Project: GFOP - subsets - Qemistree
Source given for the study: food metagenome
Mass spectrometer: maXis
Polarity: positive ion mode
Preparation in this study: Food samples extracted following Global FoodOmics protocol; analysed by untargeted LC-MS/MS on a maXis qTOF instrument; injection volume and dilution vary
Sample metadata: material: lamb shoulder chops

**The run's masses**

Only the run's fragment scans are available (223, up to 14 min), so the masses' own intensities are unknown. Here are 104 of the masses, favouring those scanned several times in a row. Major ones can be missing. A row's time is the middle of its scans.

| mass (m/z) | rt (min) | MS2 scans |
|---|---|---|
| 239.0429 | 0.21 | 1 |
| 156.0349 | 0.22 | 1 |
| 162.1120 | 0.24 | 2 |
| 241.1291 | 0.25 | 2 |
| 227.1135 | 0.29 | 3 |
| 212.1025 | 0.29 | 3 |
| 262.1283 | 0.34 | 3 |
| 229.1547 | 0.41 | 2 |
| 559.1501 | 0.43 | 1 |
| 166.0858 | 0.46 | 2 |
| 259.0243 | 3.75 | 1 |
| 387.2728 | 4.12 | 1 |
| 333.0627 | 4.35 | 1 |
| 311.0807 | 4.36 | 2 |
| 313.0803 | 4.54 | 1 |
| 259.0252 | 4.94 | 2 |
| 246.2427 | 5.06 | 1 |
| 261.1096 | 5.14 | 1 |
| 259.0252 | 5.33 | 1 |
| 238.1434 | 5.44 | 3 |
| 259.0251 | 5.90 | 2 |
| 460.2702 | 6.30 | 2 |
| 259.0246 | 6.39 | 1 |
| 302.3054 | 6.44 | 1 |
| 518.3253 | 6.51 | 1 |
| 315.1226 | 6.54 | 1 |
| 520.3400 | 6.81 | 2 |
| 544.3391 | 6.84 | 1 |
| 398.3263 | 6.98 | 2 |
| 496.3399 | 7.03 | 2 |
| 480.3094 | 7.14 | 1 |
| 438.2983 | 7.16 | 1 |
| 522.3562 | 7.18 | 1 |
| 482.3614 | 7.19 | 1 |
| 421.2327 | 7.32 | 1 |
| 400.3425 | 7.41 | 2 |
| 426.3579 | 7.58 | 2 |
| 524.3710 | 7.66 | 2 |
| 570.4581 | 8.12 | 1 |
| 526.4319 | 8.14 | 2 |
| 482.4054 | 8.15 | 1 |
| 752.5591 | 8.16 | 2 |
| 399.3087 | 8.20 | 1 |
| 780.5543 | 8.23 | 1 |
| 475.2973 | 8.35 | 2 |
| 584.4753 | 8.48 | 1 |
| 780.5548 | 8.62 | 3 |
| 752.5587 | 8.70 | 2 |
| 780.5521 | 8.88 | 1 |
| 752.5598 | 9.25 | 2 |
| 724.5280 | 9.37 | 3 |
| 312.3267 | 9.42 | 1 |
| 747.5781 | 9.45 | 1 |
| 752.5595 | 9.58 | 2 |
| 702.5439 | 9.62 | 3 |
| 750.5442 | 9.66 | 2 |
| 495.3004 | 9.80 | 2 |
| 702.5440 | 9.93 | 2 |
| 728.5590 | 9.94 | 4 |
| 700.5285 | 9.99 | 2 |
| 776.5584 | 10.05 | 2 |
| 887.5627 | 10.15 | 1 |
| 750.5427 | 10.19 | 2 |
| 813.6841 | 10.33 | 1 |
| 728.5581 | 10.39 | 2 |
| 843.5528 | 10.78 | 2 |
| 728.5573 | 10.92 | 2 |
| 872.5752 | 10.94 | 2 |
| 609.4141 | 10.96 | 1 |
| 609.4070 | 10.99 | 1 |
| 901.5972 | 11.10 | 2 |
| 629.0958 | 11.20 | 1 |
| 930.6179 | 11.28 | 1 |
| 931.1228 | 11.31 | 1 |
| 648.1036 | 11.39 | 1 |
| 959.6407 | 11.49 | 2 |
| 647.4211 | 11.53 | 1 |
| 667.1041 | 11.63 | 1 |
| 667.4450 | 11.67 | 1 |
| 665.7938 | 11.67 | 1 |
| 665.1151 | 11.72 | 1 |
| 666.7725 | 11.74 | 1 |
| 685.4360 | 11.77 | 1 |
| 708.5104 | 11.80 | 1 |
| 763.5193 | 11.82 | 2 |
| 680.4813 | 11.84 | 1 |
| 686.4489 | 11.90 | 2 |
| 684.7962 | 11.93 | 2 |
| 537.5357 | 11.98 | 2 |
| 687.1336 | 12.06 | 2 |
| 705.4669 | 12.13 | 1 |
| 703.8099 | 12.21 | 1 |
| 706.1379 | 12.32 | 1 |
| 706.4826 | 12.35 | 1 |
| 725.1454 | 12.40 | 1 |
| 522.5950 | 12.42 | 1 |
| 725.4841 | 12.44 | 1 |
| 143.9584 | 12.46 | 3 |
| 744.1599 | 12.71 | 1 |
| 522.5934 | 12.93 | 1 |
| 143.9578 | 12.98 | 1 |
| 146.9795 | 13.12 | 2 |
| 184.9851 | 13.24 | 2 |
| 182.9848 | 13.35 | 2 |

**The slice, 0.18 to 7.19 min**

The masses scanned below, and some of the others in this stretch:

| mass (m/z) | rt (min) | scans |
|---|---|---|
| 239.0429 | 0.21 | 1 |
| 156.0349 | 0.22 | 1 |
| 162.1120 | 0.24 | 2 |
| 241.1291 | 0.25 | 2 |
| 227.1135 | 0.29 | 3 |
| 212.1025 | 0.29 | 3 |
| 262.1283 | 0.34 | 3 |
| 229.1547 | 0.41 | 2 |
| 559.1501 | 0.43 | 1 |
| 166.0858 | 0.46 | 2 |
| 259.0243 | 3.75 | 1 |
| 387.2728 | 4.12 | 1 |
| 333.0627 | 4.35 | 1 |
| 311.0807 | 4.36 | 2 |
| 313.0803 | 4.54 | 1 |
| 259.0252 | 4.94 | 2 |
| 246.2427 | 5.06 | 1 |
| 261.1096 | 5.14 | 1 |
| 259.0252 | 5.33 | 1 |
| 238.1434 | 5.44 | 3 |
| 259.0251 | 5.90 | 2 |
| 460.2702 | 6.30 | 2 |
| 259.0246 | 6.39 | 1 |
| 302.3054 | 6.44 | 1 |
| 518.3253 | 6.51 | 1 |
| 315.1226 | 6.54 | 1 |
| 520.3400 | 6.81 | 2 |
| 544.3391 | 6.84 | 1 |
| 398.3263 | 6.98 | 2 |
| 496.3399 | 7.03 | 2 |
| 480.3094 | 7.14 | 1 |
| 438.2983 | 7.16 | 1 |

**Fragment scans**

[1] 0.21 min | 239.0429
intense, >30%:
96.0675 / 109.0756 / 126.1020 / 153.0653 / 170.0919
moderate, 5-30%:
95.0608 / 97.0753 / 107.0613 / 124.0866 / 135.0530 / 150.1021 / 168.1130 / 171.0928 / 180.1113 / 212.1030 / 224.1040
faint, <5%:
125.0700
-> By mass alone: 97.0753 C5H9N2+, 95.0608 C5H7N2+. No confident formula. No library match.

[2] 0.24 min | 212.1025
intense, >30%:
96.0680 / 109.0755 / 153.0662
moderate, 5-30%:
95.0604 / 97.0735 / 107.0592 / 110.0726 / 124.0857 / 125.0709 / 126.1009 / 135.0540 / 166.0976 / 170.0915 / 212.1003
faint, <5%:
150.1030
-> [M+H]+ of C9H13N3O3, probably N-Acetyl-3-methylhistidine, CC(=O)NC(Cc1cncn1C)C(=O)O. Estimated probability 0.75. Class: Carboxylic acids and derivatives.
Chance of each structure for C9H13N3O3 [M+H]+: N-Acetyl-3-methylhistidine, CC(=O)NC(Cc1cncn1C)C(=O)O (0.75); none of these (0.25)
Assigned peaks: 95.0604 = C5H7N2+ (*Cc1cncn1C); 107.0592 = C6H7N2+; 109.0755 = C6H9N2+; 124.0857 = C6H10N3+; 125.0709 = C6H9N2O+; 135.0540 = C7H7N2O+; 150.1030 = C8H12N3+; 153.0662 = C7H9N2O2+ (*C(Cc1cncn1C)C(=O)O); 166.0976 = C8H12N3O+; 170.0915 = C7H12N3O2+; 212.1003 = C9H14N3O3+ precursor

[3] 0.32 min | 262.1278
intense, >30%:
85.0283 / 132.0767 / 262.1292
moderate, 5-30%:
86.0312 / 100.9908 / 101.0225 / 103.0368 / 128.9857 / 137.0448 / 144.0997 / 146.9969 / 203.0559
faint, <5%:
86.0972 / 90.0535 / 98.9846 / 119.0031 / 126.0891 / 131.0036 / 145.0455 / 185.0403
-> Composition C11H20NO6+; not identified further. A better scan would help confirm this. Estimated probability 0.97.
Assigned peaks: 85.0283 = C4H5O2+; 86.0972 = C5H12N+; 90.0535 = C3H8NO2+; 101.0225 = C4H5O3+; 137.0448 = C4H9O5+; 203.0559 = C8H11O6+; 262.1292 = C11H20NO6+ precursor

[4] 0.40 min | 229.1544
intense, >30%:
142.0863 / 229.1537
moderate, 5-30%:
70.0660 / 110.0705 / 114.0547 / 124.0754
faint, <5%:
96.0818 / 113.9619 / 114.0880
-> [M]+ of C11H21N2O3; best candidate, uncertain: Tmap, CC(C(=O)N1CCCC1C(=O)[O-])[N+](C)(C)C. Estimated probability 0.66.
Chance of each structure: Tmap, CC(C(=O)N1CCCC1C(=O)[O-])[N+](C)(C)C as [M]+ (0.66); C[N+](C)(C)CCC(=O)N1CCCC1C(=O)O as [M]+ (in silico) (0.03); none of these (0.31)
Assigned peaks: 70.0660 = C4H8N+; 114.0547 = C5H8NO2+; 124.0754 = C7H10NO+; 142.0863 = C7H12NO2+; 229.1537 = C11H21N2O3+ precursor

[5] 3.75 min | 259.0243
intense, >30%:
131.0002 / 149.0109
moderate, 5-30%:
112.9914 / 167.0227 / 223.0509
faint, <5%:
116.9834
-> Likely metal adduct ion. Estimated probability 0.82.

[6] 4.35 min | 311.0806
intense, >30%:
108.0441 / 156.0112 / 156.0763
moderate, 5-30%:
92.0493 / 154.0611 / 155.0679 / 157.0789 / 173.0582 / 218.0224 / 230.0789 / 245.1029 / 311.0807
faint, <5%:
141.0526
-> [M+H]+ of C12H14N4O4S, probably Sulfadimethoxine, COc1cc(NS(=O)(=O)c2ccc(N)cc2)nc(OC)n1. Estimated probability 0.79. Class: Benzene and substituted derivatives.
Chance of each structure for C12H14N4O4S [M+H]+: Sulfadimethoxine, COc1cc(NS(=O)(=O)c2ccc(N)cc2)nc(OC)n1 (0.79); sulphamoprine, COc1cc(OC)nc(NS(=O)(=O)c2ccc(N)cc2)n1 (0.09); Sulfadoxine, COc1ncnc(NS(=O)(=O)c2ccc(N)cc2)c1OC (0.05); none of these (0.07)
Assigned peaks: 92.0493 = C6H6N+ (*c1ccc(N)cc1); 108.0441 = C6H6NO+; 154.0611 = C6H8N3O2+ (*Nc1cc(OC)nc(OC)n1); 156.0112 = C6H6NO2S+ (*S(=O)(=O)c1ccc(N)cc1); 156.0763 = C6H10N3O2+ (*Nc1cc(OC)nc(OC)n1); 218.0224 = C6H8N3O4S+ (*S(=O)(=O)Nc1cc(OC)nc(OC)n1); 245.1029 = C12H13N4O2+; 311.0807 = C12H15N4O4S+ precursor

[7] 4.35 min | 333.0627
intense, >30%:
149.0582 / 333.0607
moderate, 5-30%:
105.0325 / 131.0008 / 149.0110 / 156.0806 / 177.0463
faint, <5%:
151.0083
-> Comes out with scan 6, and together they fit one molecule, C12H14N4O4S, as [M+H]+ there and [M+Na]+ here. [M+Na]+ of C12H14N4O4S, probably Sulfadimethoxine, COc1cc(NS(=O)(=O)c2ccc(N)cc2)nc(OC)n1. Estimated probability 0.74. Class: Benzene and substituted derivatives. Another ion of the same compound would help confirm this.
Assigned peaks: 105.0325 = C7H5O+; 151.0083 = C7H5NOS+•; 156.0806 = C11H10N+; 333.0607 = C12H14N4NaO4S+ precursor

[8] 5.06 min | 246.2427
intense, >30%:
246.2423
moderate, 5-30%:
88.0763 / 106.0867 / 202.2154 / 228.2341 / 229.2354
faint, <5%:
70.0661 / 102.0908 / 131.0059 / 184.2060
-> Composition C14H32NO2+; not identified further. Estimated probability 1.00.
Assigned peaks: 184.2060 = C12H26N+; 202.2154 = C12H28NO+; 246.2423 = C14H32NO2+ precursor

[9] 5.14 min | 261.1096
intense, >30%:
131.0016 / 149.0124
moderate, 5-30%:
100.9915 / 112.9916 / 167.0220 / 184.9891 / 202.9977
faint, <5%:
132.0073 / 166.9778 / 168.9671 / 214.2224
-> Reads as calcium adduct ion (CaC7H22N2O4Na+). Estimated probability 0.60.

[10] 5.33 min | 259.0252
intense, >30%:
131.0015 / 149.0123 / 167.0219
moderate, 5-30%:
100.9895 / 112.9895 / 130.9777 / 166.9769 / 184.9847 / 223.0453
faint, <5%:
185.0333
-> Likely metal adduct ion. Estimated probability 0.82.

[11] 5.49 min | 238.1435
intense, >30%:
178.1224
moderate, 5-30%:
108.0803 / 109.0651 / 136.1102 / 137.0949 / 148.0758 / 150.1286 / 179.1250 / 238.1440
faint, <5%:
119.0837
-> Ion C13H20NO3+, likely [M+H]+ of C13H19NO3; structure open. Estimated probability 0.86.
Assigned peaks: 108.0803 = C7H10N+; 109.0651 = C7H9O+; 137.0949 = C9H13O+; 148.0758 = C9H10NO+; 178.1224 = C11H16NO+; 238.1440 = C13H20NO3+ precursor

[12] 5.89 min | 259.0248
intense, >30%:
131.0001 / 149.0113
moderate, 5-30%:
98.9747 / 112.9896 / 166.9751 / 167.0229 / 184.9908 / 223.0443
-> Likely metal adduct ion. Estimated probability 0.82.

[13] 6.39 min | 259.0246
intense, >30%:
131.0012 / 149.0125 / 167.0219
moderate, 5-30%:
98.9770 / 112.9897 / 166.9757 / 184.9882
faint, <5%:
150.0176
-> Likely metal adduct ion. Estimated probability 0.82.

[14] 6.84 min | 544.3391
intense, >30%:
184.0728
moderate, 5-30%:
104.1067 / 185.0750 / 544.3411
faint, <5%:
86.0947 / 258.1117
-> Probably LPC 20:4, C28H50NO7P, as [M+H]+. Estimated probability 0.88.
Assigned peaks: 104.1067 = C5H14NO+; 184.0728 = C5H15NO4P+; 258.1117 = C15H16NO3+; 544.3411 = C28H51NO7P+ precursor

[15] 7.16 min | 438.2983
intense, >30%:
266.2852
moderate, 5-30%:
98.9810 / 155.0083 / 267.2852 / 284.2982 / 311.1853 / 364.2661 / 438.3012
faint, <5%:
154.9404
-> Tentatively the lipid LPE O-16:1 (C21H44NO6P, [M+H]+). A better scan would help confirm this. Estimated probability 0.58.
Assigned peaks: 266.2852 = C18H36N+; 438.3012 = C21H45NO6P+ precursor

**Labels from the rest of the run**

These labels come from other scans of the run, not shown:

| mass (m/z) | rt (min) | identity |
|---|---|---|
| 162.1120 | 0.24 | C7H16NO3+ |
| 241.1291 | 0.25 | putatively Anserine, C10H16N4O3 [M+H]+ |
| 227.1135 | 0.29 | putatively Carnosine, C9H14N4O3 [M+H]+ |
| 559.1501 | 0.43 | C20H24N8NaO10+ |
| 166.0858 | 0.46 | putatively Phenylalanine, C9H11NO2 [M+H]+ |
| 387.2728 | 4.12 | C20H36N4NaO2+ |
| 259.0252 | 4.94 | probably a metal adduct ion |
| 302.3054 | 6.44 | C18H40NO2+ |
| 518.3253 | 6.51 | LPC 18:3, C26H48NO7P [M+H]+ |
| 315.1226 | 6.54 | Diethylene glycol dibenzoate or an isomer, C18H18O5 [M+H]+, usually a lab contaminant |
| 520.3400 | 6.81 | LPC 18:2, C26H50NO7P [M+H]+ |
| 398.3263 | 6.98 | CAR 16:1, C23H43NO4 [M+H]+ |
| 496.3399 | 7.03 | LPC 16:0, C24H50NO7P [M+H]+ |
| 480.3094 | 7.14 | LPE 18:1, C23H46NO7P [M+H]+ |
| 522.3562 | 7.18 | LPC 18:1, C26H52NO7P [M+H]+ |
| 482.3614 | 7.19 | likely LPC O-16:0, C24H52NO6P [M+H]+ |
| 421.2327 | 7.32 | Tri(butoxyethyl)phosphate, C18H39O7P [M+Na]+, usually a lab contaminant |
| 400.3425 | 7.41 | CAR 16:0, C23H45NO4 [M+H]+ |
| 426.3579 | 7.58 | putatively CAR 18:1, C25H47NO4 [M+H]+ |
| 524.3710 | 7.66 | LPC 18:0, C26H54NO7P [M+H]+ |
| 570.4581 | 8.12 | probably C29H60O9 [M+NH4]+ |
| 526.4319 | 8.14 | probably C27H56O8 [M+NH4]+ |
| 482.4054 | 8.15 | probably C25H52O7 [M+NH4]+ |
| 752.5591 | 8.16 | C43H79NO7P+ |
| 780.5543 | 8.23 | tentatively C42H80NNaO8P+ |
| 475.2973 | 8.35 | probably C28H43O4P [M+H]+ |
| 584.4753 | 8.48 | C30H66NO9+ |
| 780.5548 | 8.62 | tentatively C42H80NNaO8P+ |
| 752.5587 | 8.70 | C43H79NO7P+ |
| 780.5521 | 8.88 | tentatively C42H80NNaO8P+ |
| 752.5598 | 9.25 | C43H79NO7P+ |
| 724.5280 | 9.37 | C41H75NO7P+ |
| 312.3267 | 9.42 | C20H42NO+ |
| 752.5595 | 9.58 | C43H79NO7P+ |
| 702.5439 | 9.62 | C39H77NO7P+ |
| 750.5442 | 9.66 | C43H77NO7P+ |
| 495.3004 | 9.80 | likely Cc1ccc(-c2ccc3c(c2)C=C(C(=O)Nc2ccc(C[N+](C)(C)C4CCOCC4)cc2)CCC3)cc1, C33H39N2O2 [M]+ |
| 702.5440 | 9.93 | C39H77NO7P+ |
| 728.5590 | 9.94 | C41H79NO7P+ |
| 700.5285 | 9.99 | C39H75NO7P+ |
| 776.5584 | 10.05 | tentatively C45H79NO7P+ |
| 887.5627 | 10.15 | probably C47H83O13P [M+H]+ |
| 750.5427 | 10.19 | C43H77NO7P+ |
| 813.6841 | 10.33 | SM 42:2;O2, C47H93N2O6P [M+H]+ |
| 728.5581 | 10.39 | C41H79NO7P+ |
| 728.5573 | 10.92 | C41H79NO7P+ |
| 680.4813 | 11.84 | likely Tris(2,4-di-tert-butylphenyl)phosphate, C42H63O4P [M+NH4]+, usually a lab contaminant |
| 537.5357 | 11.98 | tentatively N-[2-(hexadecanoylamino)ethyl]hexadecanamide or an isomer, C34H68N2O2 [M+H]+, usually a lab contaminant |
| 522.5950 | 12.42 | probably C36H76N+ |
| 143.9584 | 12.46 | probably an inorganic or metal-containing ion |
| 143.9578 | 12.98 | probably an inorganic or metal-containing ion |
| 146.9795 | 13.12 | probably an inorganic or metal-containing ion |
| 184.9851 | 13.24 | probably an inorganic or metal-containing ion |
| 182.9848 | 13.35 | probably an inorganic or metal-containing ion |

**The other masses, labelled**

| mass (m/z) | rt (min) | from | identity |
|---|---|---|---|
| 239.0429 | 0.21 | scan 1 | unknown |
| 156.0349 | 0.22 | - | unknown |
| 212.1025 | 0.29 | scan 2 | likely N-Acetyl-3-methylhistidine, C9H13N3O3 [M+H]+ |
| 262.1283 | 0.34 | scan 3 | probably C11H20NO6+ |
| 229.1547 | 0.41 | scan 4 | tentatively Tmap, C11H21N2O3 [M]+ |
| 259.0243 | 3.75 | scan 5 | probably a metal adduct ion |
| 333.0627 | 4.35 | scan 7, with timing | probably [M+Na]+ of the molecule that gives 311.0807 (likely Sulfadimethoxine), often an added standard |
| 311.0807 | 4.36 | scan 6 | likely Sulfadimethoxine, C12H14N4O4S [M+H]+, often an added standard |
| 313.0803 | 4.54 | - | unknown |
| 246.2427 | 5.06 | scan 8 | C14H32NO2+ |
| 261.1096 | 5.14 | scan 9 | probably a calcium adduct ion |
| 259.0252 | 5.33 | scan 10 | probably a metal adduct ion |
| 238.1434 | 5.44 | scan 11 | probably C13H19NO3 [M+H]+ |
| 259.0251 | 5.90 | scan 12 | probably a metal adduct ion |
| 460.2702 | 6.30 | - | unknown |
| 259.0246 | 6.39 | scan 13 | probably a metal adduct ion |
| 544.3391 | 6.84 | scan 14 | likely LPC 20:4, C28H50NO7P [M+H]+ |
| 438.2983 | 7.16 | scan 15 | tentatively LPE O-16:1, C21H44NO6P [M+H]+ |
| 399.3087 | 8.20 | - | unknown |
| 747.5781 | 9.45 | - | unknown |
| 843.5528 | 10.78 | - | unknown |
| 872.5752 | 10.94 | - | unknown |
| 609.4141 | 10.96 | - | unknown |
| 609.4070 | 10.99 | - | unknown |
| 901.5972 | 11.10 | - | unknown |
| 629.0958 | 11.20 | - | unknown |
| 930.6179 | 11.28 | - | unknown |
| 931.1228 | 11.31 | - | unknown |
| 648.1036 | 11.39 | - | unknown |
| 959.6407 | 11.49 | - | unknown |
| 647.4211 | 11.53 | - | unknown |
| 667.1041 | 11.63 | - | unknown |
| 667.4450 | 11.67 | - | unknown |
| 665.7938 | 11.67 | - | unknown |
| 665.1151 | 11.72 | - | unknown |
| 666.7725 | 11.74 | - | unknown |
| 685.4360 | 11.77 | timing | probably [M+Na]+ of the molecule that gives 680.4813 (likely Tris(2,4-di-tert-butylphenyl)phosphate), usually a lab contaminant |
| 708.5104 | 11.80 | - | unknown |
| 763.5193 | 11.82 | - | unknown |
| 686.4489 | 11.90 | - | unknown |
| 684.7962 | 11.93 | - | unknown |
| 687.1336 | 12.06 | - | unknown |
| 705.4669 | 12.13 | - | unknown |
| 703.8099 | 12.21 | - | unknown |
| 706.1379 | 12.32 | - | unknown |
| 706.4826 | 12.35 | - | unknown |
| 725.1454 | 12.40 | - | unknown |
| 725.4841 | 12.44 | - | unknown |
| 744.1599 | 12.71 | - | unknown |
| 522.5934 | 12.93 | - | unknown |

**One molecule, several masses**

- At 4.36 min, 2 masses probably come from one molecule, likely Sulfadimethoxine (C12H14N4O4S), often an added standard: 311.0807 [M+H]+ and 333.0627 [M+Na]+.
- At 11.84 min, 2 masses probably come from one molecule, likely Tris(2,4-di-tert-butylphenyl)phosphate (C42H63O4P), usually a lab contaminant: 680.4813 [M+NH4]+ and 685.4360 [M+Na]+.